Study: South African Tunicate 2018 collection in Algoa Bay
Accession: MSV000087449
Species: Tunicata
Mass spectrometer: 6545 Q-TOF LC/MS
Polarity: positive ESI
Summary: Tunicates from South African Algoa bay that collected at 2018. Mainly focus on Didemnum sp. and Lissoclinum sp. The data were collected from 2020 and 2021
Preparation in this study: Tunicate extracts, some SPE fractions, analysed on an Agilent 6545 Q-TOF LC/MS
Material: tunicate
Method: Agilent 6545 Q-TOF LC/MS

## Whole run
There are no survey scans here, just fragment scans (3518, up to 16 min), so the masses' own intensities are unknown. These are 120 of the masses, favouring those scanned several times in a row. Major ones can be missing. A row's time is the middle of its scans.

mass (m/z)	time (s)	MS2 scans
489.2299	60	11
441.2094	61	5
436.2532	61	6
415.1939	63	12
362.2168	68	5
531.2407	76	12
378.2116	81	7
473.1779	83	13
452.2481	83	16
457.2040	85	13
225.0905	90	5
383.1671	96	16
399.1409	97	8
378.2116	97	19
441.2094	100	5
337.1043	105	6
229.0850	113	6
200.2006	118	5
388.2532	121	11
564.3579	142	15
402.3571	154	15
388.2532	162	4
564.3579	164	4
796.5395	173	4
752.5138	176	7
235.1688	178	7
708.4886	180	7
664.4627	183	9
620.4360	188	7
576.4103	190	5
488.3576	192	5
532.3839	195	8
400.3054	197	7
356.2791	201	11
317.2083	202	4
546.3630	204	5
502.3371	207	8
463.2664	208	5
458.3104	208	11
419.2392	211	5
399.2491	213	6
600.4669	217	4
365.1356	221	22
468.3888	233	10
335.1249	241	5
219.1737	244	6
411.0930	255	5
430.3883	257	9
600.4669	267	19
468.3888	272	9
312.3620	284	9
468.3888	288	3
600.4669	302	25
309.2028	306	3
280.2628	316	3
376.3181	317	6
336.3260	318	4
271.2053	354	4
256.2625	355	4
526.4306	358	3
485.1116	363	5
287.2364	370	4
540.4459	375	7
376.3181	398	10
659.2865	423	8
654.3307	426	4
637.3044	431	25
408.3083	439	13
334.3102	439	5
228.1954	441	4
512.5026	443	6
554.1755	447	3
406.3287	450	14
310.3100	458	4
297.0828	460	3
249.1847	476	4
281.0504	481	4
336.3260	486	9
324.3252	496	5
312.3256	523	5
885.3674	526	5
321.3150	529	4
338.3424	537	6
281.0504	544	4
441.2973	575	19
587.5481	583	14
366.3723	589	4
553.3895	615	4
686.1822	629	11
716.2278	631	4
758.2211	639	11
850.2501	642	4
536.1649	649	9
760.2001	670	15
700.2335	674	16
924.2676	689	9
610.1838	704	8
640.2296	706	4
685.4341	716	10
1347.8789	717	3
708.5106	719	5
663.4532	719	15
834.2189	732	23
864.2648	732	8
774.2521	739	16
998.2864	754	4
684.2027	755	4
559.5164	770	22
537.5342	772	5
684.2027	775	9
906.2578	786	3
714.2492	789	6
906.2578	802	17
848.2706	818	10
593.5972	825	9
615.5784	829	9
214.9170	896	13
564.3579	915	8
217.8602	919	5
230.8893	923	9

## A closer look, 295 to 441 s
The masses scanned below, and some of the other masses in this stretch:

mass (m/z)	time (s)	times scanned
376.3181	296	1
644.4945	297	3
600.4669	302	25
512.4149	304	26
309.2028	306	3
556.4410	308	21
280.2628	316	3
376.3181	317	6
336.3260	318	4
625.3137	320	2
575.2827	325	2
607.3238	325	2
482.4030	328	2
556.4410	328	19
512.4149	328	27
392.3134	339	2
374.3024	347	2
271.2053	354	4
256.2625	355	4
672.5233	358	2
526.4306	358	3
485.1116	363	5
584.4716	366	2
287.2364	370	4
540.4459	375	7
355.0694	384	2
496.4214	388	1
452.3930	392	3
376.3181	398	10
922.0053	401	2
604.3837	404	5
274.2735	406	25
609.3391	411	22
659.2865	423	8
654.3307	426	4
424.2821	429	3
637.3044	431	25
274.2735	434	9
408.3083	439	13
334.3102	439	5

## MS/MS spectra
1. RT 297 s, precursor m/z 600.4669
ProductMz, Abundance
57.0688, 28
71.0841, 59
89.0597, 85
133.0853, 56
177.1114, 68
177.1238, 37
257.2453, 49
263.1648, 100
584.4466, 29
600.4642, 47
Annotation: Ion formula C30H66NO10+; adduct and structure open. Class: Organooxygen compounds.
Peaks:
89.0597 C4H9O2+
133.0853 C6H13O3+
177.1114 C8H17O4+
263.1648 C16H23O3+
600.4642 C30H66NO10+ precursor

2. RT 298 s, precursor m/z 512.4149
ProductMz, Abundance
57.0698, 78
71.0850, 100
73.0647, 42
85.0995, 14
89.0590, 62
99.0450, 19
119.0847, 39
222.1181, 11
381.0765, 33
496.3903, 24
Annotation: Ion C26H58NO8+, likely [M+NH4]+ of C26H54O8; structure open. Class: Organooxygen compounds.
Candidates for C26H54O8 [M+NH4]+, with the chance of each:
Dodecylheptaglycol, CCCCCCCCCCCCOCCOCCOCCOCCOCCOCCOCCO, p=0.53
not listed, p=0.47
Peaks:
57.0698 C4H9+
71.0850 C5H11+
73.0647 C4H9O+
89.0590 C4H9O2+
99.0450 C5H7O2+
119.0847 C9H11+

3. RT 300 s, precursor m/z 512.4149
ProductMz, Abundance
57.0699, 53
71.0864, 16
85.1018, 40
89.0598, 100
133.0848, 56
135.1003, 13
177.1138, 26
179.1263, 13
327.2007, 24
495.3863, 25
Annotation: Ion formula C26H58NO8+; adduct and structure open. Class: Organooxygen compounds.
Peaks:
57.0699 C4H9+
71.0864 C5H11+
85.1018 C6H13+
89.0598 C4H9O2+
177.1138 C11H15NO+•
327.2007 C14H31O8+
495.3863 C26H55O8+ (NH3 lost)

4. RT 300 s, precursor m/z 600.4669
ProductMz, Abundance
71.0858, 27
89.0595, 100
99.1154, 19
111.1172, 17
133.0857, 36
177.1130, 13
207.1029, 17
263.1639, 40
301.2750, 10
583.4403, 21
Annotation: Tentative: Polidocanol (C30H62O10, [M+NH4]+), C(COCCOCCOCCOCCCCCCCCCCCC)OCCOCCOCCOCCOCCO, or a close isomer. Chain, branch and double-bond positions are not determined. (Organooxygen compounds).
Peaks:
71.0858 C5H11+
89.0595 C4H9O2+
111.1172 C8H15+
133.0857 C6H13O3+
177.1130 C8H17O4+
301.2750 C18H37O3+
583.4403 C30H63O10+ (NH3 lost)

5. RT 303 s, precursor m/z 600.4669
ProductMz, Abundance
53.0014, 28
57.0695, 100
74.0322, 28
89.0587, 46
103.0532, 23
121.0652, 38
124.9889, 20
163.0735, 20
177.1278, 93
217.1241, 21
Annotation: [M+NH4]+ of C30H62O10: Polidocanol, CCCCCCCCCCCCOCCOCCOCCOCCOCCOCCOCCOCCOCCO, or an isomer much like it. Class: Organooxygen compounds.
Candidates for C30H62O10 [M+NH4]+, with the chance of each:
Polidocanol, CCCCCCCCCCCCOCCOCCOCCOCCOCCOCCOCCOCCOCCO, p=0.48
not listed, p=0.52
Peaks:
53.0014 C3HO+
57.0695 C4H9+
89.0587 C4H9O2+
103.0532 C8H7+
121.0652 C8H9O+
177.1278 C12H17O+

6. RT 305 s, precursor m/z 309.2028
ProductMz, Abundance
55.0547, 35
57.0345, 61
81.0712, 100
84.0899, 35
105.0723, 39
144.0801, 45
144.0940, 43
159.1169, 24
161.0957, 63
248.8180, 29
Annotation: Small ions: 144.0801 C10H10N+, 55.0547 C4H7+.

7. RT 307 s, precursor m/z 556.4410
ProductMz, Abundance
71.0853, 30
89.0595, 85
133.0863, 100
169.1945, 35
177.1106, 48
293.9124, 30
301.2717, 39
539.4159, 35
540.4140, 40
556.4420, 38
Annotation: Ion C28H62NO9+, likely [M+NH4]+ of C28H58O9; structure open. Class: Organooxygen compounds.
Candidates for C28H58O9 [M+NH4]+, with the chance of each:
Octaethylene glycol monododecyl ether, CCCCCCCCCCCCOCCOCCOCCOCCOCCOCCOCCOCCO, p=0.50
CCCCCCCOCCOCCOCCOCCOCCOCCOCCOCCOCCCCC, p=0.07
CCCCCCOCCOCCOCCOCCOCCOCCOCCOCCOCCCCCC, p=0.04
not listed, p=0.39
Peaks:
71.0853 C5H11+
89.0595 C4H9O2+
133.0863 C6H13O3+
169.1945 C12H25+
539.4159 C28H59O9+ (NH3 lost)
556.4420 C28H62NO9+ precursor

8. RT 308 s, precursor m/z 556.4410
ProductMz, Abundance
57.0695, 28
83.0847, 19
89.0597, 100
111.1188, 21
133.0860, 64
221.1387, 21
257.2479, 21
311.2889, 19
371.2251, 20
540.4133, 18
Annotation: Ion C28H62NO9+, likely [M+NH4]+ of C28H58O9; structure open. Class: Organooxygen compounds.
Candidates for C28H58O9 [M+NH4]+, with the chance of each:
Octaethylene glycol monododecyl ether, CCCCCCCCCCCCOCCOCCOCCOCCOCCOCCOCCOCCO, p=0.50
not listed, p=0.50
Peaks:
57.0695 C4H9+
83.0847 C6H11+
89.0597 C4H9O2+
133.0860 C6H13O3+
221.1387 C10H21O5+
257.2479 C16H33O2+
540.4133 C27H58NO9+ (CH4 lost)

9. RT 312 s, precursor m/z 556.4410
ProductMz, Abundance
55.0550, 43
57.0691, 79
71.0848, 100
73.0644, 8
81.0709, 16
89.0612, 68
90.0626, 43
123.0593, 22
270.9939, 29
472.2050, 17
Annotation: Ion C28H62NO9+, likely [M+NH4]+ of C28H58O9; structure open.
Candidates for C28H58O9 [M+NH4]+, with the chance of each:
Octaethylene glycol monododecyl ether, CCCCCCCCCCCCOCCOCCOCCOCCOCCOCCOCCOCCO, p=0.45
CCCCCCCCOCCOCCOCCOCCOCCOCCOCCOCCOCCCC, p=0.08
CCCCCCCCCCCCC(O)COCCOCCOCCOCCOCCOCCOCCO, p=0.04
not listed, p=0.43
Peaks:
55.0550 C4H7+
57.0691 C4H9+
71.0848 C5H11+
73.0644 C4H9O+

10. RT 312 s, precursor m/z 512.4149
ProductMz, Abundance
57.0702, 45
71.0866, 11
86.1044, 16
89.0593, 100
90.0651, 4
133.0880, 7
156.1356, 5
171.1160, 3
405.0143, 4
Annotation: Ion C26H58NO8+, likely [M+NH4]+ of C26H54O8; structure open.
Candidates for C26H54O8 [M+NH4]+, with the chance of each:
Dodecylheptaglycol, CCCCCCCCCCCCOCCOCCOCCOCCOCCOCCOCCO, p=0.53
not listed, p=0.47
Peaks:
57.0702 C4H9+
89.0593 C4H9O2+

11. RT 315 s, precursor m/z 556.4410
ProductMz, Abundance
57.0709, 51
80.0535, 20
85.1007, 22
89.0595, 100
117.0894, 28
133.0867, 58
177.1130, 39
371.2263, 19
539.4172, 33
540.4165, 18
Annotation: Ion C28H62NO9+, likely [M+NH4]+ of C28H58O9; structure open.
Candidates for C28H58O9 [M+NH4]+, with the chance of each:
Octaethylene glycol monododecyl ether, CCCCCCCCCCCCOCCOCCOCCOCCOCCOCCOCCOCCO, p=0.50
CCCCCCOCCOCCOCCOCCOCCOCCOCCOCCOCCCCCC, p=0.04
not listed, p=0.46
Peaks:
85.1007 C6H13+
89.0595 C4H9O2+
133.0867 C6H13O3+
177.1130 C8H17O4+
371.2263 C16H35O9+
539.4172 C28H59O9+ (NH3 lost)

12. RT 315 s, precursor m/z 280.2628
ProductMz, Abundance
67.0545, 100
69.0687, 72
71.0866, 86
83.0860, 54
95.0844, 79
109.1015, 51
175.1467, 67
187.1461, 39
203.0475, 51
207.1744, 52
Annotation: A weak lead: FA 18:2 amide, C18H33NO, [M+H]+.

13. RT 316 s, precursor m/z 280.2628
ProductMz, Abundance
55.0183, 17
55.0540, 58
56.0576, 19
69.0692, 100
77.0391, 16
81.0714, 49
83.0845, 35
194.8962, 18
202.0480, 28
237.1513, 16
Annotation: Ion formula C18H34NO+; adduct and structure open.
Peaks:
55.0183 C3H3O+
55.0540 C4H7+
69.0692 C5H9+
77.0391 C6H5+
83.0845 C6H11+

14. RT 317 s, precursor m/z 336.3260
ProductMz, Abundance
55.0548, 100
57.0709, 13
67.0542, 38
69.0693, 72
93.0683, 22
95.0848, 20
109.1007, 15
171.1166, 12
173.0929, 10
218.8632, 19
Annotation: Ion formula C22H42NO+; adduct and structure open.
Peaks:
55.0548 C4H7+
67.0542 C5H7+
69.0693 C5H9+
95.0848 C7H11+
109.1007 C8H13+

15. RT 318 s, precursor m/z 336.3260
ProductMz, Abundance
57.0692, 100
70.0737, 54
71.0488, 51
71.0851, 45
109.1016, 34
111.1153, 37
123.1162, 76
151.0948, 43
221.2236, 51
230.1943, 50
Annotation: Ion formula C22H42NO+; adduct and structure open.

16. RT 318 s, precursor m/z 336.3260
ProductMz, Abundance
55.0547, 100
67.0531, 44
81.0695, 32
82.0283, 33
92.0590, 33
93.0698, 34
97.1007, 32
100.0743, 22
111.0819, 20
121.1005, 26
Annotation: Ion formula C22H42NO+; adduct and structure open.
Peaks:
55.0547 C4H7+
81.0695 C6H9+
82.0283 C4H4NO+
93.0698 C7H9+
97.1007 C7H13+
121.1005 C9H13+

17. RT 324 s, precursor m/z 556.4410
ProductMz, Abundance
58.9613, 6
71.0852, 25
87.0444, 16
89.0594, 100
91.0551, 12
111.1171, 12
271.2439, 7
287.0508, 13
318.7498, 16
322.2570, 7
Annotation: Ion C28H62NO9+, likely [M+NH4]+ of C28H58O9; structure open. Class: Organooxygen compounds.
Candidates for C28H58O9 [M+NH4]+, with the chance of each:
Octaethylene glycol monododecyl ether, CCCCCCCCCCCCOCCOCCOCCOCCOCCOCCOCCOCCO, p=0.46
CCCCCCCOCCOCCOCCOCCOCCOCCOCCOCCOCCCCC, p=0.11
CCCCCCOCCOCCOCCOCCOCCOCCOCCOCCOCCCCCC, p=0.04
not listed, p=0.39
Peaks:
71.0852 C5H11+
87.0444 C4H7O2+
89.0594 C4H9O2+
91.0551 C7H7+
111.1171 C8H15+
322.2570 C16H36NO5+

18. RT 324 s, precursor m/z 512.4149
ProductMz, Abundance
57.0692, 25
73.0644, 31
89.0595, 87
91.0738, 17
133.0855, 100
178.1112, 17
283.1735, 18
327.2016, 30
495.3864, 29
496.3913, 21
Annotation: Ion C26H58NO8+, likely [M+NH4]+ of C26H54O8; structure open.
Candidates for C26H54O8 [M+NH4]+, with the chance of each:
Dodecylheptaglycol, CCCCCCCCCCCCOCCOCCOCCOCCOCCOCCOCCO, p=0.45
CCCCCCCC(CCCC)OCCOCCOCCOCCOCCOCCOCCO, p=0.05
CCCCCCOCCOCCOCCOCCOCCOCCOCCOCCCCCC, p=0.04
not listed, p=0.46
Peaks:
57.0692 C4H9+
73.0644 C4H9O+
89.0595 C4H9O2+
133.0855 C6H13O3+
283.1735 C12H27O7+
327.2016 C14H31O8+
495.3864 C26H55O8+ (NH3 lost)

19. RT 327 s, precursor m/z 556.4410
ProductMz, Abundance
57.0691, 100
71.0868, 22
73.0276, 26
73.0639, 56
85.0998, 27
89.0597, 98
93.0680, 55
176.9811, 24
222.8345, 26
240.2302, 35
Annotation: Ion C28H62NO9+, likely [M+NH4]+ of C28H58O9; structure open. Class: Organooxygen compounds.
Candidates for C28H58O9 [M+NH4]+, with the chance of each:
Octaethylene glycol monododecyl ether, CCCCCCCCCCCCOCCOCCOCCOCCOCCOCCOCCOCCO, p=0.45
CCCCCCOCCOCCOCCOCCOCCOCCOCCOCCOCCCCCC, p=0.05
not listed, p=0.50
Peaks:
57.0691 C4H9+
73.0276 C3H5O2+
73.0639 C4H9O+
89.0597 C4H9O2+

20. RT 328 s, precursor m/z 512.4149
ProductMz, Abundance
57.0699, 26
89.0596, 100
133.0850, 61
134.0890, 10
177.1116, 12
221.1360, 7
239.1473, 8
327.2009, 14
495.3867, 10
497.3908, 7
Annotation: Ion C26H58NO8+, likely [M+NH4]+ of C26H54O8; structure open. Class: Organooxygen compounds.
Peaks:
57.0699 C4H9+
89.0596 C4H9O2+
133.0850 C6H13O3+
177.1116 C8H17O4+
327.2009 C14H31O8+
495.3867 C26H55O8+ (NH3 lost)

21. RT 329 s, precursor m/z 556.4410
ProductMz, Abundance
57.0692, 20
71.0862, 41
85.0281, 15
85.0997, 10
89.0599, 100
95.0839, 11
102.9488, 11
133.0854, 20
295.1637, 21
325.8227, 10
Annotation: Ion formula C28H62NO9+; adduct and structure open. Class: Organooxygen compounds.
Peaks:
57.0692 C4H9+
71.0862 C5H11+
85.0281 C4H5O2+
89.0599 C4H9O2+
133.0854 C6H13O3+

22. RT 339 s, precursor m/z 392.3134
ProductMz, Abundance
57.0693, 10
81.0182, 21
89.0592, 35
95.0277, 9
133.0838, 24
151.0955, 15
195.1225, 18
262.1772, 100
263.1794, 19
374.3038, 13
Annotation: Best ion formula, uncertain: C22H43NNaO3+.
Peaks:
57.0693 C4H9+
262.1772 C14H25NNaO2+
374.3038 C22H41NNaO2+ (H2O lost)

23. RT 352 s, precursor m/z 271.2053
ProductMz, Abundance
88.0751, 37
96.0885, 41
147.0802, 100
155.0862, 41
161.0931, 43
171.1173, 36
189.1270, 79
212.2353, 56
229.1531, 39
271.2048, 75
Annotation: Small ions: 171.1173 C13H15+, 155.0862 C12H11+.

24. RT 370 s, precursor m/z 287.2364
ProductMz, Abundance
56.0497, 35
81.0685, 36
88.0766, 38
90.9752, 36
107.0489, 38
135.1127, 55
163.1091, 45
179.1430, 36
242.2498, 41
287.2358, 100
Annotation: Best ion formula, uncertain: C20H31O+. Much of the strong signal is not assigned to this ion.

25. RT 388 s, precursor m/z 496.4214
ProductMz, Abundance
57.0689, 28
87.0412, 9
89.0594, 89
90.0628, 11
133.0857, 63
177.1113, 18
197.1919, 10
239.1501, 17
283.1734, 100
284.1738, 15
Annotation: Ion C26H58NO7+, likely [M+NH4]+ of C26H54O7; structure open. This scan alone may not settle the call.
Candidates for C26H54O7 [M+NH4]+, with the chance of each:
3,6,9,12,15,18-Hexaoxadotriacontan-1-ol, CCCCCCCCCCCCCCOCCOCCOCCOCCOCCOCCO, p=0.34
not listed, p=0.66
Peaks:
57.0689 C4H9+
239.1501 C10H23O6+
283.1734 C12H27O7+

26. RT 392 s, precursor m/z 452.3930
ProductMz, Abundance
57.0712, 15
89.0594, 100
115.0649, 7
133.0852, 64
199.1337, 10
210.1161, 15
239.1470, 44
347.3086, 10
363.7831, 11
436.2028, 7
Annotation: Ion C24H54NO6+, likely [M+NH4]+ of C24H50O6; structure open. This scan alone may not settle the call.
Candidates for C24H50O6 [M+NH4]+, with the chance of each:
CCCCCCCCCCCCCCOCCOCCOCCOCCOCCO, p=0.49
not listed, p=0.51
Peaks:
199.1337 C11H19O3+

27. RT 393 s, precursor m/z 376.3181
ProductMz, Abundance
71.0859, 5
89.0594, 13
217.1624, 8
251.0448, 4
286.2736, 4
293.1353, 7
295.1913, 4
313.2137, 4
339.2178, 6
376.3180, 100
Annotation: Best ion formula, uncertain: C22H43NNaO2+. Another ion of the same compound would help confirm this.

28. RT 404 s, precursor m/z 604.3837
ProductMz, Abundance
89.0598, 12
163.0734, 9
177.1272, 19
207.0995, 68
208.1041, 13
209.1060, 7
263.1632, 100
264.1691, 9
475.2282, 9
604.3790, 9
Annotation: [M+NH4]+ of C34H50O8, probably Cc1cc(CCC(=O)OCCOCCOCCOC(=O)CCc2cc(C)c(O)c(C(C)(C)C)c2)cc(C(C)(C)C)c1O. Class: Benzene and substituted derivatives.
Candidates for C34H50O8 [M+NH4]+, with the chance of each:
Cc1cc(CCC(=O)OCCOCCOCCOC(=O)CCc2cc(C)c(O)c(C(C)(C)C)c2)cc(C(C)(C)C)c1O, p=0.72
Cc1cc(O)c(C(C)(C)C)cc1CCC(=O)OCCOCCOCCOC(=O)CCc1cc(C(C)(C)C)c(O)cc1C, p=0.05
not listed, p=0.23
Peaks:
177.1272 C12H17O+ (piece *Cc1cc(C)c(O)c(C(C)(C)C)c1)
263.1632 C16H23O3+ (piece *CCOC(=O)CCc1cc(C)c(O)c(C(C)(C)C)c1)
604.3790 C34H54NO8+ precursor

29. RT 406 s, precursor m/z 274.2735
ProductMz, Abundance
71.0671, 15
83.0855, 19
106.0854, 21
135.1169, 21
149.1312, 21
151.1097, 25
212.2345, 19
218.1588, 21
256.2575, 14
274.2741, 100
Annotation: Best ion formula, uncertain: C16H36NO2+.

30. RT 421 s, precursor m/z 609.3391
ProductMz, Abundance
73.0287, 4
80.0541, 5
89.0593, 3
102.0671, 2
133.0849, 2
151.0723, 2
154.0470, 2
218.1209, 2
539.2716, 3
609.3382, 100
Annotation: Best ion formula, uncertain: C34H50NaO8+. This scan alone may not settle the call.

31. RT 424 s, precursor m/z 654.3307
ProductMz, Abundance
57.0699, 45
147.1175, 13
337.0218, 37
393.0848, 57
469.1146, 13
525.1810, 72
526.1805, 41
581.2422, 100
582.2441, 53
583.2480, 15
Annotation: Ion C33H54NO8P2+, likely [M+NH4]+ of C33H50O8P2; structure open.
Candidates for C33H50O8P2 [M+NH4]+, with the chance of each:
CC(C)(C)c1ccc(OP2(=O)OCC3(CO2)COP(=O)(Oc2ccc(C(C)(C)C)cc2C(C)(C)C)OC3)c(C(C)(C)C)c1, p=0.46
not listed, p=0.54
Peaks:
57.0699 C4H9+
147.1175 C11H15+
393.0848 C15H23O8P2+
469.1146 C21H27O8P2+
525.1810 C25H35O8P2+
581.2422 C29H43O8P2+ (C4H11N lost)

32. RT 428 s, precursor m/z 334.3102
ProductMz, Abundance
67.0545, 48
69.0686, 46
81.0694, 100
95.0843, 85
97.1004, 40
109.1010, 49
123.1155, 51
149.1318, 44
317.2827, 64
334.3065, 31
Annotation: Ion formula C22H40NO+; adduct and structure open. This scan alone may not settle the call.

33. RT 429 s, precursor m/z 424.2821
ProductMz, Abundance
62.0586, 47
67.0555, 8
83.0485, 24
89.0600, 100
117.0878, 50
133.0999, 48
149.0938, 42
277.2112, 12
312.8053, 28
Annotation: Best ion formula, uncertain: C20H43NO6P+.

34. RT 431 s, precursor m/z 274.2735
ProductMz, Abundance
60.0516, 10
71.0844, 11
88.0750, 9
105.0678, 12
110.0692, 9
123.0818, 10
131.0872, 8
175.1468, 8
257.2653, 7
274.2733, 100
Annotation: Best ion formula, uncertain: C16H36NO2+.

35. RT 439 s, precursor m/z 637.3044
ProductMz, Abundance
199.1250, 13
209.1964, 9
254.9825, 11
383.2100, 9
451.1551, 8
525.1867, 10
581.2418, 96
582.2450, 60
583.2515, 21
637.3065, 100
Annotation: Losses from the precursor: C4H8 to 581.2418.

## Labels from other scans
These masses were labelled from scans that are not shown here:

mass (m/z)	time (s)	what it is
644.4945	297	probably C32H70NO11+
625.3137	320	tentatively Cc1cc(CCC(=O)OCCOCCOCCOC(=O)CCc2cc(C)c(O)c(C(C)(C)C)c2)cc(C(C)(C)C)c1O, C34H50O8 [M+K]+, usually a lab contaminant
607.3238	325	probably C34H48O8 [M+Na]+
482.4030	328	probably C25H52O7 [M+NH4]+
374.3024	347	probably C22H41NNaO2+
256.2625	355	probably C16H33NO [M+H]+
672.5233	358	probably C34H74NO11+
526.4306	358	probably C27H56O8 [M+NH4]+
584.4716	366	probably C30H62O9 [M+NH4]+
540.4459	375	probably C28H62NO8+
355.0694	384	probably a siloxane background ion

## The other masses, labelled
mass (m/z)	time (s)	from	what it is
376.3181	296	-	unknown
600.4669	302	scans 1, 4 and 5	Polidocanol or an isomer, C30H62O10 [M+NH4]+, usually a lab contaminant
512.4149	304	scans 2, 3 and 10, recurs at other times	probably C26H54O8 [M+NH4]+ (perhaps background, or a peak's tail)
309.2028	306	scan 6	unknown
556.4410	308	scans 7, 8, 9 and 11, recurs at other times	probably C28H58O9 [M+NH4]+ (perhaps background, or a peak's tail)
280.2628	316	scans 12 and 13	tentatively FA 18:2 amide, C18H33NO [M+H]+
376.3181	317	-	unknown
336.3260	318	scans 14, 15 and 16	C22H42NO+
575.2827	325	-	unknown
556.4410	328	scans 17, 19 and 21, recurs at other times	probably C28H58O9 [M+NH4]+ (perhaps background, or a peak's tail)
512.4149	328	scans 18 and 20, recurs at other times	probably C26H54O8 [M+NH4]+ (perhaps background, or a peak's tail)
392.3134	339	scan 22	tentatively C22H43NNaO3+
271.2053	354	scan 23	unknown
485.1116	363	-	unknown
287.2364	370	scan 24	tentatively C20H31O+ (the spectrum may be mixed)
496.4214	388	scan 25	probably C26H54O7 [M+NH4]+
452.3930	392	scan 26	probably C24H50O6 [M+NH4]+
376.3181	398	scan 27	tentatively C22H43NNaO2+
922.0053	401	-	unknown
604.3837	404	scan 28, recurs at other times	likely Cc1cc(CCC(=O)OCCOCCOCCOC(=O)CCc2cc(C)c(O)c(C(C)(C)C)c2)cc(C(C)(C)C)c1O, C34H50O8 [M+NH4]+, usually a lab contaminant (perhaps background, or a peak's tail)
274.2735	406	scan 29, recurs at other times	tentatively C16H36NO2+ (perhaps background, or a peak's tail)
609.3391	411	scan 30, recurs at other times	tentatively C34H50NaO8+ (perhaps background, or a peak's tail)
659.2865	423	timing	probably [M+Na]+ of the molecule that gives 654.3307 (C33H50O8P2)
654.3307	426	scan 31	probably C33H50O8P2 [M+NH4]+
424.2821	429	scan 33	tentatively C20H43NO6P+
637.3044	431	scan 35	unknown
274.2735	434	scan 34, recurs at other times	tentatively C16H36NO2+ (perhaps background, or a peak's tail)
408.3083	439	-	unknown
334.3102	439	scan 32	probably C22H40NO+

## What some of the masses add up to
- At 426 s, 2 masses probably come from one molecule, C33H50O8P2: 654.3307 [M+NH4]+ and 659.2865 [M+Na]+.